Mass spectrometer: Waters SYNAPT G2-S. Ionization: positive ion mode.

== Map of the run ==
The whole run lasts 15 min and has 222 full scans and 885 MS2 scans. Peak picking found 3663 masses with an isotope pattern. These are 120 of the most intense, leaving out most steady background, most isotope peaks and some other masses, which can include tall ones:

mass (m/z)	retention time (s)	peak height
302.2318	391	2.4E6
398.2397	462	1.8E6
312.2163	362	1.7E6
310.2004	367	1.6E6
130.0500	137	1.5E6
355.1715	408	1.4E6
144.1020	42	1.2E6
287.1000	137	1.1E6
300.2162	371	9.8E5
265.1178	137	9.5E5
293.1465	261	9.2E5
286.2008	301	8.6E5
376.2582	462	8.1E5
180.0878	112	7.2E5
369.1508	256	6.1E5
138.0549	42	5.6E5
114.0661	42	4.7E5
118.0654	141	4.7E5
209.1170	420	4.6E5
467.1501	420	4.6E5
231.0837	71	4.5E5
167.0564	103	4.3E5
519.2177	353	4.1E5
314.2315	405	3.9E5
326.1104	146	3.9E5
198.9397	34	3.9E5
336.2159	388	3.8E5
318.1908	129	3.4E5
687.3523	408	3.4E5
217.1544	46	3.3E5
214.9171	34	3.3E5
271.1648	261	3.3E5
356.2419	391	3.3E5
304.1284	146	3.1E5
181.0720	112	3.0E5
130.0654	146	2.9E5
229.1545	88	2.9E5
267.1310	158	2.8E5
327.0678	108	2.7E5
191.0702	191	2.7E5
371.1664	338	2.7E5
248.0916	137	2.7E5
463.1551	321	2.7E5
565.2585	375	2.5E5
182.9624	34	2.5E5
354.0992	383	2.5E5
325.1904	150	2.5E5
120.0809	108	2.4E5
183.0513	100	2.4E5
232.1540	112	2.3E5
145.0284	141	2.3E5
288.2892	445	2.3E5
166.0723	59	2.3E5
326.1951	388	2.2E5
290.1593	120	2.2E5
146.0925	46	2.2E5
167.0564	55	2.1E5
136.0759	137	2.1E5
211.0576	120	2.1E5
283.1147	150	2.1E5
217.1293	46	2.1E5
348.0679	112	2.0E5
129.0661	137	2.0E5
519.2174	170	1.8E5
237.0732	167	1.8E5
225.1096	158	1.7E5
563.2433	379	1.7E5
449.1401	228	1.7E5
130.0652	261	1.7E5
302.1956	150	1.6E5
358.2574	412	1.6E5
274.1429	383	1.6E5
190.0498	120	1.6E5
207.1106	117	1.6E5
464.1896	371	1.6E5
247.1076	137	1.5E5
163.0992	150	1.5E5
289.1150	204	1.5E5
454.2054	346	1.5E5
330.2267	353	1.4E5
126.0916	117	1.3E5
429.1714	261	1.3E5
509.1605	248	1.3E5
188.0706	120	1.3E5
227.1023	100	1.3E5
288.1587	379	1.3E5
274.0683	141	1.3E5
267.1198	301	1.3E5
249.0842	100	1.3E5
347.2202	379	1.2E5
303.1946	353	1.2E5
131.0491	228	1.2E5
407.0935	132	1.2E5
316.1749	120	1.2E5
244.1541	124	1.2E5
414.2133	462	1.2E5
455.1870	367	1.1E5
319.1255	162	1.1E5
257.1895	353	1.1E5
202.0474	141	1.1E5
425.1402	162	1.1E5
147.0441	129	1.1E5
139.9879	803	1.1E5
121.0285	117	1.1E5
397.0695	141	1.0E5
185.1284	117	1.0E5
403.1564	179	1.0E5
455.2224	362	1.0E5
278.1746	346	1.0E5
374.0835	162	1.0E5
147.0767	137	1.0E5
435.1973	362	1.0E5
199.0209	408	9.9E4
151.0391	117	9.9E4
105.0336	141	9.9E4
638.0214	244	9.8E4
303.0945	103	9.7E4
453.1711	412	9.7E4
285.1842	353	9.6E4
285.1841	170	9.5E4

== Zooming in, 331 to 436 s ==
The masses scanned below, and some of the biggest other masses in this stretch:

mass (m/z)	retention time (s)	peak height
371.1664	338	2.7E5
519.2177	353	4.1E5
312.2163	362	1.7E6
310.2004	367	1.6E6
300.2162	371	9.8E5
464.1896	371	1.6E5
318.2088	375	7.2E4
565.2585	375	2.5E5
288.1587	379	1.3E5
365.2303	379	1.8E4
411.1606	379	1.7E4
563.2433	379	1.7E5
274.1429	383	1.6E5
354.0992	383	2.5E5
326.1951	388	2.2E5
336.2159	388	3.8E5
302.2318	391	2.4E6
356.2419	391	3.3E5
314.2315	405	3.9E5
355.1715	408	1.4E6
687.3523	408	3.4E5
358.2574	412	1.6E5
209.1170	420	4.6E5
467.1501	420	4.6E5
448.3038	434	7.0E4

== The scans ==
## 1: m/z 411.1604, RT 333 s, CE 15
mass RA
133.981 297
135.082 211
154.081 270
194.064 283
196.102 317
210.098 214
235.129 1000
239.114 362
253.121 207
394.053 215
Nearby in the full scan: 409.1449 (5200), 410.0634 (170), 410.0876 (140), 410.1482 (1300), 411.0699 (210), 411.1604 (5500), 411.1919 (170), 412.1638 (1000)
Mass differences fit C6H8O6 to 235.129. Small ions: 135.082 C9H11O+.

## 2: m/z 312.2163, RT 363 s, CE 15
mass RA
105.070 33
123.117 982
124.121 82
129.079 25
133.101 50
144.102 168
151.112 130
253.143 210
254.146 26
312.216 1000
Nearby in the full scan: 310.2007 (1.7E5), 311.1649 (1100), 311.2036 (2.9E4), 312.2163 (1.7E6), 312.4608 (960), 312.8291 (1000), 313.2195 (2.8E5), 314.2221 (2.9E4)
The ion is C17H30NO4+.
Annotated peaks: m/z 123.117 C9H15+ | m/z 133.101 C10H13+ | m/z 144.102 C7H14NO2+ | m/z 151.112 C10H15O+ | m/z 253.143 C14H21O4+ loss of C3H9N | m/z 312.216 C17H30NO4+ (precursor)
Ranked candidates for C17H29NO4 [M+H]+: CC(C)=CCCC(C)=CC(=O)OC(CC(=O)[O-])C[N+](C)(C)C, p=0.23 | none of these, p=0.77

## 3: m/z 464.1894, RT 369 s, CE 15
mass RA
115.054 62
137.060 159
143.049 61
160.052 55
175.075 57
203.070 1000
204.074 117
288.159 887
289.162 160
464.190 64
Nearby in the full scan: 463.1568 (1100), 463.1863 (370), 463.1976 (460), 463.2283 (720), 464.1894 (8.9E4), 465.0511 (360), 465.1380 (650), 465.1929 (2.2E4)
Likely formula C23H29NO9 ([M+H]+, ion C23H30NO9+).
Annotated peaks: m/z 115.054 C9H7+ | m/z 137.060 C8H9O2+ | m/z 143.049 C10H7O+ | m/z 175.075 C11H11O2+ | m/z 203.070 C12H11O3+ | m/z 288.159 C17H22NO3+ | m/z 464.190 C23H30NO9+ (precursor)
Ranked candidates for C23H29NO9 [M+H]+: COc1cc(C=CC=CC(=O)N2CCCCC2)ccc1OC1OC(C(=O)O)C(O)C(O)C1O (in silico), p=0.21 | COc1ccc(C=CC=CC(=O)N2CCCCC2)cc1OC1OC(C(=O)O)C(O)C(O)C1O (in silico), p=0.03 | none of these, p=0.76

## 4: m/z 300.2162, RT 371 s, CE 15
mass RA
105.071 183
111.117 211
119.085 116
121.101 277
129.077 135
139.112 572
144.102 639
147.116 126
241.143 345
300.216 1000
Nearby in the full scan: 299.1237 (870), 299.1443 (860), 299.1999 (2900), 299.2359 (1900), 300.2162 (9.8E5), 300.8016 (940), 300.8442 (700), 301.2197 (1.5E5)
The ion is C16H30NO4+.
Annotated peaks: m/z 105.071 C8H9+ | m/z 111.117 C8H15+ | m/z 119.085 C9H11+ | m/z 121.101 C9H13+ | m/z 139.112 C9H15O+ | m/z 144.102 C7H14NO2+ | m/z 147.116 C11H15+ | m/z 241.143 C13H21O4+ loss of C3H9N | m/z 300.216 C16H30NO4+ (precursor)

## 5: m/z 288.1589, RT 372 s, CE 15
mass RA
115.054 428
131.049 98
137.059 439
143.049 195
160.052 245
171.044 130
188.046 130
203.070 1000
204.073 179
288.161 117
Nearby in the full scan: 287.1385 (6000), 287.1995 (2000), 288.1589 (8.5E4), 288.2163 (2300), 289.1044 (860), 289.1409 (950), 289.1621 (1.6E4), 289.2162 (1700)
The ion is C17H22NO3+. Class: Phenols.
Annotated peaks: m/z 115.054 C9H7+ | m/z 131.049 C9H7O+ | m/z 137.059 C8H9O2+ | m/z 143.049 C10H7O+ | m/z 171.044 C11H7O2+ | m/z 203.070 C12H11O3+ loss of C5H11N | m/z 288.161 C17H22NO3+ (precursor)

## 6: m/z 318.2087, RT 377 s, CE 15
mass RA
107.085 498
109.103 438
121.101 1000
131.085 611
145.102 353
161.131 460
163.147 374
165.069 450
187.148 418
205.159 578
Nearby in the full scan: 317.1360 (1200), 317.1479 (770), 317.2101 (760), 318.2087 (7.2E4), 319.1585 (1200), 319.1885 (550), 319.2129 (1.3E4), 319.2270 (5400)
Formula candidates: C16H32NO3S+, score 0.62; C19H28NO3+, score 0.20. If right, neutral C16H31NO3S, [M+H]+. If C16H32NO3S+: assigned ions: 205.159 C14H21O+, 187.148 C14H19+, 163.147 C12H19+, 161.131 C12H17+, 145.102 C11H13+, 131.085 C10H11+, 121.101 C9H13+, 109.103 C8H13+, 107.085 C8H11+.

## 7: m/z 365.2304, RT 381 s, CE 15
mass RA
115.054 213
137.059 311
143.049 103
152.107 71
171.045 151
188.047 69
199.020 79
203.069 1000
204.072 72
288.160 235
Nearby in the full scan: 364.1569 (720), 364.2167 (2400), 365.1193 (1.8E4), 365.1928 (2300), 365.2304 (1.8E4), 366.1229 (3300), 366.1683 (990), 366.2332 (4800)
Ion formula probably C21H33O5+. A better scan would help confirm this. Much of the strong signal is not assigned to this ion. The spectrum may be mixed.

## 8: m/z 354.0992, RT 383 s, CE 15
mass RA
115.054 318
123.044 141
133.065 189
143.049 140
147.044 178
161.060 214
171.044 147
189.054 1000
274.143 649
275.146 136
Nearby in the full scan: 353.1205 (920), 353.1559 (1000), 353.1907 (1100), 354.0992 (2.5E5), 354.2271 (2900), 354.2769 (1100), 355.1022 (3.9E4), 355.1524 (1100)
Likely formula C16H19NO6S ([M+H]+, ion C16H20NO6S+).
Annotated peaks: m/z 115.054 C9H7+ | m/z 123.044 C7H7O2+ | m/z 133.065 C9H9O+ | m/z 143.049 C10H7O+ | m/z 147.044 C9H7O2+ | m/z 161.060 C10H9O2+ | m/z 171.044 C11H7O2+ | m/z 189.054 C11H9O3+ | m/z 274.143 C16H20NO3+ loss of SO3
Ranked candidates for C16H19NO6S [M+H]+: O=C(C=CC=Cc1ccc(O)c(OS(=O)(=O)O)c1)N1CCCCC1 (in silico), p=0.08 | O=C(C=CC=Cc1ccc(OS(=O)(=O)O)c(O)c1)N1CCCCC1 (in silico), p=0.07 | none of these, p=0.85

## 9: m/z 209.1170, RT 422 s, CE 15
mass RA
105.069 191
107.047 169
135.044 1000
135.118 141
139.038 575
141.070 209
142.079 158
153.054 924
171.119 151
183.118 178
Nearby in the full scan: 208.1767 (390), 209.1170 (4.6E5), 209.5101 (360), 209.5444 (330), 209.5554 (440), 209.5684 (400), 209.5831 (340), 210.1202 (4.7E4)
The ion is C12H17O3+.
Annotated peaks: m/z 105.069 C8H9+ | m/z 135.044 C8H7O2+ loss of C4H10O | m/z 135.118 C10H15+ loss of C2H2O3 | m/z 139.038 C7H7O3+ loss of C5H10 | m/z 141.070 C11H9+ | m/z 153.054 C8H9O3+ loss of C4H8

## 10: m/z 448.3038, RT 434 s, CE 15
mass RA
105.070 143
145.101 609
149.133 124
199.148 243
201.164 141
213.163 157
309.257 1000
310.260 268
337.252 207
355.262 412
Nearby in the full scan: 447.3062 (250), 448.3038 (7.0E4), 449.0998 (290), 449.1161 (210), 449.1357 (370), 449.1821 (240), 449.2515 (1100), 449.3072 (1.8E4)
The ion is C26H42NO5+.
Annotated peaks: m/z 105.070 C8H9+ | m/z 145.101 C11H13+ | m/z 149.133 C11H17+ | m/z 199.148 C15H19+ | m/z 201.164 C15H21+ | m/z 213.163 C16H21+ | m/z 309.257 C23H33+ | m/z 337.252 C24H33O+ | m/z 355.262 C24H35O2+ loss of C2H7NO3

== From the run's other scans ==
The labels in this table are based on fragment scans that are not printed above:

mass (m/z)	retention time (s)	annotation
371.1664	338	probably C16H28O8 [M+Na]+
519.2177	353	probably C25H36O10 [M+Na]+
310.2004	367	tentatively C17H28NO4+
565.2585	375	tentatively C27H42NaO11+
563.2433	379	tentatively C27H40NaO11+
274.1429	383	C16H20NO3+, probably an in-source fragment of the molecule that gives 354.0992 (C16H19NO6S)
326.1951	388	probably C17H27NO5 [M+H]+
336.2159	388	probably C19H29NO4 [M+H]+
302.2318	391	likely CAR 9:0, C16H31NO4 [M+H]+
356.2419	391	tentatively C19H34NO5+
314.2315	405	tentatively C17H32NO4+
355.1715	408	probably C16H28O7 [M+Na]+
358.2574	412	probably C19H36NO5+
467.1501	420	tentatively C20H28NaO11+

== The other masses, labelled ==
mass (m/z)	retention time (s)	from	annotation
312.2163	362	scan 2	C17H30NO4+
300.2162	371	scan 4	C16H30NO4+
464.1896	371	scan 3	probably C23H29NO9 [M+H]+
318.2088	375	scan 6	unknown
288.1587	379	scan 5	C17H22NO3+
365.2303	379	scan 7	tentatively C21H33O5+ (the spectrum may be mixed)
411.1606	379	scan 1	unknown
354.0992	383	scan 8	probably C16H19NO6S [M+H]+
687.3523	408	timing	probably [2M+Na]+ of the molecule that gives 355.1715 (C16H28O7)
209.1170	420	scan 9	C12H17O3+
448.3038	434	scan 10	C26H42NO5+

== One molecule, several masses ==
- At 383 s, 2 masses probably come from one molecule, C16H19NO6S: 354.0992 [M+H]+ and 274.1429 fragment.
- At 408 s, 2 masses probably come from one molecule, C16H28O7: 355.1715 [M+Na]+ and 687.3523 [2M+Na]+.